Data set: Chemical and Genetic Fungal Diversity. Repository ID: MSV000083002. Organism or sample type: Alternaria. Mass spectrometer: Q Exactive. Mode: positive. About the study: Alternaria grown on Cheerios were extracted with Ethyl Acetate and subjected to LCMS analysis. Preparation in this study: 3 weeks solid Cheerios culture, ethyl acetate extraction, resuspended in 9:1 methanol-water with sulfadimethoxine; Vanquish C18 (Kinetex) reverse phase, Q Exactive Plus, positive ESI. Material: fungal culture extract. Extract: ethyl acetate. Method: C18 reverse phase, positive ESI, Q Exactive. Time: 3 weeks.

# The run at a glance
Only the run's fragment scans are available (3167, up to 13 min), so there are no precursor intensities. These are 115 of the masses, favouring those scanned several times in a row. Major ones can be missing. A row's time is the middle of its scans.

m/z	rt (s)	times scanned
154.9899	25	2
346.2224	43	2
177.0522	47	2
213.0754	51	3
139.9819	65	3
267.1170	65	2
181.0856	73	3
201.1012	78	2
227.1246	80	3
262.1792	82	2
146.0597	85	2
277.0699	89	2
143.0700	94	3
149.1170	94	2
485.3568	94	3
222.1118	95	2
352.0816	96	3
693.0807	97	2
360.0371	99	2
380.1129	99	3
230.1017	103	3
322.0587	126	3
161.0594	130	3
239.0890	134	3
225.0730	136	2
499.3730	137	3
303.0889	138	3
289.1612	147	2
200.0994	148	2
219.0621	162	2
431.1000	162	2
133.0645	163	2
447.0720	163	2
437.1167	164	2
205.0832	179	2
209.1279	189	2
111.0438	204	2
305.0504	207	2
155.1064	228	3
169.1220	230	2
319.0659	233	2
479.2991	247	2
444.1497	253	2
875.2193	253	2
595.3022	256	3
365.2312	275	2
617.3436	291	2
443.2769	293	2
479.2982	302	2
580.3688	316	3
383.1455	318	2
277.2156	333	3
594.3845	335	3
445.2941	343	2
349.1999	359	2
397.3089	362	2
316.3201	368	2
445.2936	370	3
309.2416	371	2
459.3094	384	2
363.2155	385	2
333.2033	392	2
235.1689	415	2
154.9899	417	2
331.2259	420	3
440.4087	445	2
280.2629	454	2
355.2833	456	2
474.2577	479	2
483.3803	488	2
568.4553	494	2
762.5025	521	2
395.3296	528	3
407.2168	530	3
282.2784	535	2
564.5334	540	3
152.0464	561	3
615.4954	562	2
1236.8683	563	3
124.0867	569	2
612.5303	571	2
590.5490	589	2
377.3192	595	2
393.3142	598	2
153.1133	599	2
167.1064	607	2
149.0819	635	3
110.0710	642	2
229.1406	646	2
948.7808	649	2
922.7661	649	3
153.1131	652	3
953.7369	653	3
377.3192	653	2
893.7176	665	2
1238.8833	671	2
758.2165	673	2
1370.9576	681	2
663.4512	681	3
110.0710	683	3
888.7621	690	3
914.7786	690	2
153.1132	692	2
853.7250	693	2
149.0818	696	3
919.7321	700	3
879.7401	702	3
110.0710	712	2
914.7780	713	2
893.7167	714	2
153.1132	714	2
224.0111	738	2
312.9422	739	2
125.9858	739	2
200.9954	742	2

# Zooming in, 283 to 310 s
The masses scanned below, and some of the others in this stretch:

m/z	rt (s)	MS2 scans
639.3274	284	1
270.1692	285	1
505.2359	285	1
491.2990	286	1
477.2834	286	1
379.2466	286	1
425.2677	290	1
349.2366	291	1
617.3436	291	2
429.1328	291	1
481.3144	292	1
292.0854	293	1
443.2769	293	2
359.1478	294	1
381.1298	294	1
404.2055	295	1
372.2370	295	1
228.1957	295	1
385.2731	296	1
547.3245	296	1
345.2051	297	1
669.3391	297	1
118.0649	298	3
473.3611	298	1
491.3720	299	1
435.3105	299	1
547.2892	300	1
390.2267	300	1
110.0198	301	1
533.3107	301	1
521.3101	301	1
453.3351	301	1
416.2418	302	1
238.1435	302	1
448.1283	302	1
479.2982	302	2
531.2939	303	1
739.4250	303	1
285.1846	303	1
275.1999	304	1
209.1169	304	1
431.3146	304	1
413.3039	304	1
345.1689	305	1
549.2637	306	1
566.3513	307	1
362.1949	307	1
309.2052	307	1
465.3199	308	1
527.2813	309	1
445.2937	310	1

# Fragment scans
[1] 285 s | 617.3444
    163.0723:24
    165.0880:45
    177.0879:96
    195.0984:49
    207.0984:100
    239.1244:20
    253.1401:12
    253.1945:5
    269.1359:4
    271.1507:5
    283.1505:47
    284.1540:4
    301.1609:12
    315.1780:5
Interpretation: Tentative composition C23H45N12O8+.
Fragment ions:
  315.1780: C13H19N10+
  301.1609: C11H21N6O4+
  283.1505: C11H19N6O3+
  271.1507: C10H19N6O3+
  269.1359: C10H17N6O3+
  253.1401: C10H17N6O2+
  239.1244: C9H15N6O2+
  207.0984: C8H11N6O+
  195.0984: C7H11N6O+
  177.0879: C7H9N6+
  165.0880: C6H9N6+
  163.0723: C6H7N6+
Possible structures for C23H44N12O8 [M+H]+ (probability):
  COCN(COC)c1nc(NCNc2nc(N(COC)COC)nc(N(COC)COC)n2)nc(N(COC)COC)n1 21%
  none of these 79%

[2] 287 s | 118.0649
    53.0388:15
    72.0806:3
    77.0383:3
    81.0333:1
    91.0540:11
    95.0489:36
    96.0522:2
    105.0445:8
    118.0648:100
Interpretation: Tentative composition C8H8N+.

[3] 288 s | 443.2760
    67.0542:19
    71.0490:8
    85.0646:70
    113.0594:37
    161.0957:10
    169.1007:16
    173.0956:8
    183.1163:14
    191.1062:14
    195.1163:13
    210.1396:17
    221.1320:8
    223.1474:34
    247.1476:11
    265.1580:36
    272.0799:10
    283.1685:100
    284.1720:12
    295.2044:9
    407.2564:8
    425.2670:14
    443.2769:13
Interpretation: Composition C27H39O5+; not identified further. Likely class: Steroids and steroid derivatives.
Fragment ions:
  443.2769: precursor
  425.2670: C27H37O4+
  407.2564: C27H35O3+
  295.2044: C21H27O+
  283.1685: C19H23O2+
  265.1580: C19H21O+
  223.1474: C17H19+
  221.1320: C17H17+
  210.1396: C16H18+•
  195.1163: C15H15+
  191.1062: C12H15O2+
  183.1163: C14H15+
  173.0956: C12H13O+
  169.1007: C13H13+
  161.0957: C11H13O+
  113.0594: C6H9O2+
  85.0646: C5H9O+
  71.0490: C4H7O+
  67.0542: C5H7+

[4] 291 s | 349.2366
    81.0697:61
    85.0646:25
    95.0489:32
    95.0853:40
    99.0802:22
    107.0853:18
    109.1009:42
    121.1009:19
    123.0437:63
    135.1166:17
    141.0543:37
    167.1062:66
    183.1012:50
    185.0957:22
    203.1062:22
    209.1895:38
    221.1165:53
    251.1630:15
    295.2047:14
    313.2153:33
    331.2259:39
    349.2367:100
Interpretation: Likely formula C21H32O4 ([M+H]+, ion C21H33O4+). Likely class: Prenol lipids.
Fragment ions:
  349.2367: precursor
  331.2259: C21H31O3+
  313.2153: C21H29O2+
  295.2047: C21H27O+
  251.1630: C15H23O3+
  221.1165: C13H17O3+
  209.1895: C14H25O+
  203.1062: C13H15O2+
  185.0957: C13H13O+
  183.1012: C10H15O3+
  167.1062: C10H15O2+
  141.0543: C7H9O3+
  135.1166: C10H15+
  123.0437: C7H7O2+
  121.1009: C9H13+
  109.1009: C8H13+
  107.0853: C8H11+
  99.0802: C6H11O+
  95.0853: C7H11+
  95.0489: C6H7O+
  85.0646: C5H9O+
  81.0697: C6H9+

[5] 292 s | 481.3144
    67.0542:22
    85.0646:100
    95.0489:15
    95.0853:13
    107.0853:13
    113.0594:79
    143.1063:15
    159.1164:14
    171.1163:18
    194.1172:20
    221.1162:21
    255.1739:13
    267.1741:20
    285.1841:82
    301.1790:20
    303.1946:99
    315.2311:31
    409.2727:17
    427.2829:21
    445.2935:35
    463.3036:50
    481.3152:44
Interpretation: Likely formula C27H44O7 ([M+H]+, ion C27H45O7+). Likely class: Steroids and steroid derivatives.
Fragment ions:
  481.3152: precursor
  463.3036: C27H43O6+
  445.2935: C27H41O5+
  427.2829: C27H39O4+
  409.2727: C27H37O3+
  315.2311: C21H31O2+
  303.1946: C19H27O3+
  255.1739: C18H23O+
  221.1162: C13H17O3+
  171.1163: C13H15+
  159.1164: C12H15+
  143.1063: C8H15O2+
  113.0594: C6H9O2+
  107.0853: C8H11+
  95.0853: C7H11+
  95.0489: C6H7O+
  85.0646: C5H9O+
  67.0542: C5H7+

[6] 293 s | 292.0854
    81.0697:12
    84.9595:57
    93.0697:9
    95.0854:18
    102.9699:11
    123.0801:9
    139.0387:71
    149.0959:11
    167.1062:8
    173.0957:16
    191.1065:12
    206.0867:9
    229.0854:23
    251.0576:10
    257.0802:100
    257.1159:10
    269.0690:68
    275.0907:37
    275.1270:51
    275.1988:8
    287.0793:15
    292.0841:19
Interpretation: Tentative composition C12H20ClNO3P+.

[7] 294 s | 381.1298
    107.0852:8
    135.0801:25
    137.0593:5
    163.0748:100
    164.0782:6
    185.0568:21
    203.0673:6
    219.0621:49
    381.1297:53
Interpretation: Tentative composition C20H22NaO6+.
Fragment ions:
  381.1297: precursor
  219.0621: C10H12NaO4+
  203.0673: C10H12NaO3+
  185.0568: C10H10NaO2+
  163.0748: C10H11O2+
  137.0593: C8H9O2+
  135.0801: C9H11O+
  107.0852: C8H11+

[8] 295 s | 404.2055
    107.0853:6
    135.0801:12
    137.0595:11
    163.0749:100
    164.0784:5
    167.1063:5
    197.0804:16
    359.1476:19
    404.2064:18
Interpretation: Likely formula C22H26O6 ([M+NH4]+, ion C22H30NO6+).
Fragment ions:
  404.2064: precursor
  359.1476: C20H23O6+
  197.0804: C10H13O4+
  167.1063: C10H15O2+
  163.0749: C10H11O2+
  137.0595: C8H9O2+
  135.0801: C9H11O+
  107.0853: C8H11+

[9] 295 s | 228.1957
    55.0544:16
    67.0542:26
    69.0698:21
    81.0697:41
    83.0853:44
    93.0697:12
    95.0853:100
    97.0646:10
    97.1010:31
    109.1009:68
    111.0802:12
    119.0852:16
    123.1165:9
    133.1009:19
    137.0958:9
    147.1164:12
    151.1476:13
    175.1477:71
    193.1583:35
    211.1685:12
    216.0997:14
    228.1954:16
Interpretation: Composition C13H26NO2+; not identified further. Likely class: Fatty Acyls.
Fragment ions:
  228.1954: precursor
  211.1685: C13H23O2+
  193.1583: C13H21O+
  175.1477: C13H19+
  151.1476: C11H19+
  147.1164: C11H15+
  133.1009: C10H13+
  123.1165: C9H15+
  119.0852: C9H11+
  111.0802: C7H11O+
  109.1009: C8H13+
  97.1010: C7H13+
  97.0646: C6H9O+
  95.0853: C7H11+
  93.0697: C7H9+
  83.0853: C6H11+
  81.0697: C6H9+
  69.0698: C5H9+
  67.0542: C5H7+
  55.0544: C4H7+

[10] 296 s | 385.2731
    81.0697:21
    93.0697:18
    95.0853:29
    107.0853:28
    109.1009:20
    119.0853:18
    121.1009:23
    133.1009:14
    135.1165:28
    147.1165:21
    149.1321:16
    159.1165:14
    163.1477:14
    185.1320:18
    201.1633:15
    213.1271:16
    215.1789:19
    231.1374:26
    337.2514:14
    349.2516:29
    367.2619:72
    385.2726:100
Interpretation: Composition C25H37O3+; not identified further.
Fragment ions:
  385.2726: precursor
  367.2619: C25H35O2+
  349.2516: C25H33O+
  337.2514: C24H33O+
  231.1374: C15H19O2+
  215.1789: C16H23+
  213.1271: C15H17O+
  201.1633: C15H21+
  185.1320: C14H17+
  163.1477: C12H19+
  159.1165: C12H15+
  149.1321: C11H17+
  147.1165: C11H15+
  135.1165: C10H15+
  133.1009: C10H13+
  121.1009: C9H13+
  119.0853: C9H11+
  109.1009: C8H13+
  107.0853: C8H11+
  95.0853: C7H11+
  93.0697: C7H9+
  81.0697: C6H9+

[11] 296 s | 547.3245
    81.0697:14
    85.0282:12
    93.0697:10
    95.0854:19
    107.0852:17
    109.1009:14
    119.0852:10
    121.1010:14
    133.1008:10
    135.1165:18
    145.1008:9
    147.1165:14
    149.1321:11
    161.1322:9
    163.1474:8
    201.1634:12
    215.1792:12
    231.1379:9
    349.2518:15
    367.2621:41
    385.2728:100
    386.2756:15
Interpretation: Likely formula C31H46O8 ([M+H]+, ion C31H47O8+).
Fragment ions:
  385.2728: C25H37O3+
  367.2621: C25H35O2+
  349.2518: C25H33O+
  231.1379: C15H19O2+
  215.1792: C16H23+
  201.1634: C15H21+
  163.1474: C12H19+
  161.1322: C12H17+
  149.1321: C11H17+
  147.1165: C11H15+
  145.1008: C11H13+
  135.1165: C10H15+
  133.1008: C10H13+
  121.1010: C9H13+
  119.0852: C9H11+
  109.1009: C8H13+
  107.0852: C8H11+
  95.0854: C7H11+
  93.0697: C7H9+
  85.0282: C4H5O2+
  81.0697: C6H9+

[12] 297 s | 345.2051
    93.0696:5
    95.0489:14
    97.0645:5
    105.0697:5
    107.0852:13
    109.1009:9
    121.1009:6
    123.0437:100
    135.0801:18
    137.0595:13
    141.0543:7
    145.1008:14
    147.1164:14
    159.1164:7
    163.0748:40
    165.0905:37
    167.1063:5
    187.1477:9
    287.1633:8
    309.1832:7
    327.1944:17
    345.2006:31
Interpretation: Composition C21H29O4+; not identified further.
Fragment ions:
  327.1944: C21H27O3+
  309.1832: C21H25O2+
  287.1633: C18H23O3+
  187.1477: C14H19+
  167.1063: C10H15O2+
  165.0905: C10H13O2+
  163.0748: C10H11O2+
  159.1164: C12H15+
  147.1164: C11H15+
  145.1008: C11H13+
  141.0543: C7H9O3+
  137.0595: C8H9O2+
  135.0801: C9H11O+
  123.0437: C7H7O2+
  121.1009: C9H13+
  109.1009: C8H13+
  107.0852: C8H11+
  105.0697: C8H9+
  97.0645: C6H9O+
  95.0489: C6H7O+
  93.0696: C7H9+

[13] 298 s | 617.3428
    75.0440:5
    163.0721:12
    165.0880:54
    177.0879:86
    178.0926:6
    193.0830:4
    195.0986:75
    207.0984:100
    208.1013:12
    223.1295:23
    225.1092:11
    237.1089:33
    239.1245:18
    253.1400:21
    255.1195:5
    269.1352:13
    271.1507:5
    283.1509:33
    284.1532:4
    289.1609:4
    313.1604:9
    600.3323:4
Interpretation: Fragments with one fitting formula: 75.0440 C3H7O2+.

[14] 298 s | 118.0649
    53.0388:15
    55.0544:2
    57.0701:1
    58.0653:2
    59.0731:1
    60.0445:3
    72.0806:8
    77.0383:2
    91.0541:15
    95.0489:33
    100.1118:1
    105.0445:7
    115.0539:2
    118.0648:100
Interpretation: Composition C8H8N+; not identified further.

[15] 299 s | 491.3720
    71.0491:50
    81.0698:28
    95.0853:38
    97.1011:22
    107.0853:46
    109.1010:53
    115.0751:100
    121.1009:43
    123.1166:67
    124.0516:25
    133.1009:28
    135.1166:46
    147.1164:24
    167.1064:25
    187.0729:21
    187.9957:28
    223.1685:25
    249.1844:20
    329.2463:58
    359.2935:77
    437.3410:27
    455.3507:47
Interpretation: Composition C30H51O5+; not identified further.
Fragment ions:
  455.3507: C30H47O3+
  437.3410: C30H45O2+
  359.2935: C24H39O2+
  329.2463: C22H33O2+
  249.1844: C16H25O2+
  223.1685: C14H23O2+
  167.1064: C10H15O2+
  147.1164: C11H15+
  135.1166: C10H15+
  133.1009: C10H13+
  124.0516: C7H8O2+•
  123.1166: C9H15+
  121.1009: C9H13+
  115.0751: C6H11O2+
  109.1010: C8H13+
  107.0853: C8H11+
  97.1011: C7H13+
  95.0853: C7H11+
  81.0698: C6H9+
  71.0491: C4H7O+

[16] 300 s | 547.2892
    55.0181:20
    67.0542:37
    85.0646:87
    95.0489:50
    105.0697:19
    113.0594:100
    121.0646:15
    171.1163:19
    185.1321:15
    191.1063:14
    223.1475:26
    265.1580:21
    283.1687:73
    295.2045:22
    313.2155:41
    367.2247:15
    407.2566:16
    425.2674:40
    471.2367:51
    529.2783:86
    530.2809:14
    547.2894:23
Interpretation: Composition C30H43O9+; not identified further.
Fragment ions:
  547.2894: precursor
  529.2783: C30H41O8+
  471.2367: C27H35O7+
  425.2674: C27H37O4+
  407.2566: C27H35O3+
  367.2247: C24H31O3+
  313.2155: C21H29O2+
  295.2045: C21H27O+
  283.1687: C19H23O2+
  265.1580: C19H21O+
  223.1475: C17H19+
  191.1063: C12H15O2+
  185.1321: C14H17+
  171.1163: C13H15+
  121.0646: C8H9O+
  113.0594: C6H9O2+
  105.0697: C8H9+
  95.0489: C6H7O+
  85.0646: C5H9O+
  67.0542: C5H7+
  55.0181: C3H3O+

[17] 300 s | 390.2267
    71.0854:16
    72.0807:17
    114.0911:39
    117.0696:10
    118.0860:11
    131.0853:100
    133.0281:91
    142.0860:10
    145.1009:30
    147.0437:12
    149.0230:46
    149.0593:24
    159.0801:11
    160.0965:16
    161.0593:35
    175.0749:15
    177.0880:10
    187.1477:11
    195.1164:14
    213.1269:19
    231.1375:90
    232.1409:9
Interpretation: Composition C22H32NO5+; not identified further. Likely class: Naphthofurans.
Fragment ions:
  231.1375: C15H19O2+
  213.1269: C15H17O+
  195.1164: C15H15+
  187.1477: C14H19+
  175.0749: C11H11O2+
  161.0593: C10H9O2+
  160.0965: C7H14NO3+
  159.0801: C11H11O+
  149.0593: C9H9O2+
  149.0230: C8H5O3+
  147.0437: C9H7O2+
  145.1009: C11H13+
  142.0860: C7H12NO2+
  133.0281: C8H5O2+
  131.0853: C10H11+
  118.0860: C5H12NO2+
  117.0696: C9H9+
  114.0911: C6H12NO+
  72.0807: C4H10N+
  71.0854: C5H11+

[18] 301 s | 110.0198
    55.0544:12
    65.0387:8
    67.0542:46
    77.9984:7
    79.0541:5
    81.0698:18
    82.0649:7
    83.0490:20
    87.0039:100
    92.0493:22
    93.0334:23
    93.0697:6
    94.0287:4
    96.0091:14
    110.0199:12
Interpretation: Fragments with one fitting formula: 65.0387 C5H5+.

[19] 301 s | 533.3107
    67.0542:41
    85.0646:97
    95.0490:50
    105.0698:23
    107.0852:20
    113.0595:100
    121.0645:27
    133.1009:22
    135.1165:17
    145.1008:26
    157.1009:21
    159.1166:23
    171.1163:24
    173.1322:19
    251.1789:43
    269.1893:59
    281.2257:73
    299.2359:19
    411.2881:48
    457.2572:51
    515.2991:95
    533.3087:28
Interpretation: Likely formula C30H44O8 ([M+H]+, ion C30H45O8+).
Fragment ions:
  533.3087: precursor
  515.2991: C30H43O7+
  457.2572: C27H37O6+
  411.2881: C27H39O3+
  299.2359: C21H31O+
  281.2257: C21H29+
  269.1893: C19H25O+
  251.1789: C19H23+
  173.1322: C13H17+
  171.1163: C13H15+
  159.1166: C12H15+
  157.1009: C12H13+
  145.1008: C11H13+
  135.1165: C10H15+
  133.1009: C10H13+
  121.0645: C8H9O+
  113.0595: C6H9O2+
  107.0852: C8H11+
  105.0698: C8H9+
  95.0490: C6H7O+
  85.0646: C5H9O+
  67.0542: C5H7+

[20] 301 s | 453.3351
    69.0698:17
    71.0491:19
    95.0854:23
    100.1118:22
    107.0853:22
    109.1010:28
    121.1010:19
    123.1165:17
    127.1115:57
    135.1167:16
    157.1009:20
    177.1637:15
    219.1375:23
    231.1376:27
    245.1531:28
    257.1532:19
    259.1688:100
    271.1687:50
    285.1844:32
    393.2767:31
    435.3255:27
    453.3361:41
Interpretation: Composition C30H45O3+; not identified further.
Fragment ions:
  453.3361: precursor
  435.3255: C30H43O2+
  393.2767: C27H37O2+
  285.1844: C19H25O2+
  271.1687: C18H23O2+
  259.1688: C17H23O2+
  257.1532: C17H21O2+
  245.1531: C16H21O2+
  231.1376: C15H19O2+
  219.1375: C14H19O2+
  177.1637: C13H21+
  157.1009: C12H13+
  135.1167: C10H15+
  127.1115: C8H15O+
  123.1165: C9H15+
  121.1010: C9H13+
  109.1010: C8H13+
  107.0853: C8H11+
  95.0854: C7H11+
  71.0491: C4H7O+
  69.0698: C5H9+

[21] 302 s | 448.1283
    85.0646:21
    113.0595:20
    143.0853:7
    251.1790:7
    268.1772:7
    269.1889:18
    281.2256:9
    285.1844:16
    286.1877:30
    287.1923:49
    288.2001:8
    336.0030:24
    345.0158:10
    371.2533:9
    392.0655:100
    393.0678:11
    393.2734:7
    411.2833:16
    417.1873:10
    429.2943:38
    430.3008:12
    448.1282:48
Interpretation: Mass differences fit C4H8 to 392.0655. Fragments with one fitting formula: 143.0853 C11H11+, 113.0595 C6H9O2+, 85.0646 C5H9O+.

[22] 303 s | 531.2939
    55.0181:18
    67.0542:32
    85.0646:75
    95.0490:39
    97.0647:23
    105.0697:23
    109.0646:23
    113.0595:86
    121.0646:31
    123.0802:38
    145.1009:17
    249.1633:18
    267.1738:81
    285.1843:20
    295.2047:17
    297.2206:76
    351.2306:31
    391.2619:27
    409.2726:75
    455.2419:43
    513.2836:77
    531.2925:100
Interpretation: Composition C30H43O8+; not identified further.
Fragment ions:
  531.2925: precursor
  513.2836: C30H41O7+
  455.2419: C27H35O6+
  409.2726: C27H37O3+
  391.2619: C27H35O2+
  351.2306: C24H31O2+
  297.2206: C21H29O+
  295.2047: C21H27O+
  285.1843: C19H25O2+
  267.1738: C19H23O+
  249.1633: C19H21+
  145.1009: C11H13+
  123.0802: C8H11O+
  121.0646: C8H9O+
  113.0595: C6H9O2+
  109.0646: C7H9O+
  105.0697: C8H9+
  97.0647: C6H9O+
  95.0490: C6H7O+
  85.0646: C5H9O+
  67.0542: C5H7+
  55.0181: C3H3O+

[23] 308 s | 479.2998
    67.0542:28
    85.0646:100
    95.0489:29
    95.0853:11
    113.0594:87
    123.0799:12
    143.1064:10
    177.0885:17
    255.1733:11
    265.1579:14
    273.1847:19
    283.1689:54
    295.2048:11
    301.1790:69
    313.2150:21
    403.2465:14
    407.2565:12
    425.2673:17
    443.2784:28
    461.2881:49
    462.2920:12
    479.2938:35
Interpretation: Composition C27H43O7+; not identified further. A better scan would help confirm this.
Fragment ions:
  479.2938: precursor
  461.2881: C27H41O6+
  443.2784: C27H39O5+
  425.2673: C27H37O4+
  407.2565: C27H35O3+
  403.2465: C24H35O5+
  313.2150: C21H29O2+
  301.1790: C19H25O3+
  273.1847: C18H25O2+
  255.1733: C18H23O+
  143.1064: C8H15O2+
  123.0799: C8H11O+
  113.0594: C6H9O2+
  95.0853: C7H11+
  95.0489: C6H7O+
  85.0646: C5H9O+
  67.0542: C5H7+

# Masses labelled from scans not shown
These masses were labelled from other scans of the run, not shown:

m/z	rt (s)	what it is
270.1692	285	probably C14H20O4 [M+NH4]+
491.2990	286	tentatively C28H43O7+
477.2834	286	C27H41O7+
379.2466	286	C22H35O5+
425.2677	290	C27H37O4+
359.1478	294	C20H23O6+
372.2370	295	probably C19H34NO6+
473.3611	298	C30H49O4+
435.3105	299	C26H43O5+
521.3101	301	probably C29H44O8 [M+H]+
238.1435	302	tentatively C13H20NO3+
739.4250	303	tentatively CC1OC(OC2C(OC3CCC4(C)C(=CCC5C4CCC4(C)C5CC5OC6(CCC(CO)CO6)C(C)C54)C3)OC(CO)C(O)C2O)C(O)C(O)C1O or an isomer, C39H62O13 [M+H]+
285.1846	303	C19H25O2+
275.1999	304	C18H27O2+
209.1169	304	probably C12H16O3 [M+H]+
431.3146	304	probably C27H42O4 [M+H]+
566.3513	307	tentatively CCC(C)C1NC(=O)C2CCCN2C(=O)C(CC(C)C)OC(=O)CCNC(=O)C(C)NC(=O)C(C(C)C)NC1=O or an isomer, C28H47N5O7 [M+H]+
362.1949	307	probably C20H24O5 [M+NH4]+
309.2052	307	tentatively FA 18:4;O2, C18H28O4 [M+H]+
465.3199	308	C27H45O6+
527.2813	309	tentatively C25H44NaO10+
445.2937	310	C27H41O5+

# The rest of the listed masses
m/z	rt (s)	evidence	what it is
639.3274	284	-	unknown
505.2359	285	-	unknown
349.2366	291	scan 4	probably C21H32O4 [M+H]+
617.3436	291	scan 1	tentatively C23H45N12O8+
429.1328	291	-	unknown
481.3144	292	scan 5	probably C27H44O7 [M+H]+
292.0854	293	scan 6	tentatively C12H20ClNO3P+
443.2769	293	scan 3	C27H39O5+
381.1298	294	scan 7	tentatively C20H22NaO6+
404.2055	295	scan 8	probably C22H26O6 [M+NH4]+
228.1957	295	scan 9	C13H26NO2+
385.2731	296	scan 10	C25H37O3+
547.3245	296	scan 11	probably C31H46O8 [M+H]+, in a PEG-type series, so probably a contaminant
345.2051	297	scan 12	C21H29O4+
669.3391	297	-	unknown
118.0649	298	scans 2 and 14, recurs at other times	tentatively C8H8N+ (perhaps background, or a peak's tail)
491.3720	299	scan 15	C30H51O5+
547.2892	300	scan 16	C30H43O9+
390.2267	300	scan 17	C22H32NO5+
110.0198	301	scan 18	unknown
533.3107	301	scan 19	probably C30H44O8 [M+H]+
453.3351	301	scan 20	C30H45O3+
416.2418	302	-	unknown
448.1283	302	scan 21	unknown
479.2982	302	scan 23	probably C27H43O7+
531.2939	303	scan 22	C30H43O8+
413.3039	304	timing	probably [M+H-H2O]+ of the molecule that gives 431.3146 (C27H42O4)
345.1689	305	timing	probably [M+H]+ of the molecule that gives 362.1949 (C20H24O5)
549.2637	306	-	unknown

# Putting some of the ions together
- At 304 s, 2 masses probably come from one molecule, C27H42O4: 431.3146 [M+H]+ and 413.3039 [M+H-H2O]+.
- At 307 s, 2 masses probably come from one molecule, C20H24O5: 362.1949 [M+NH4]+ and 345.1689 [M+H]+.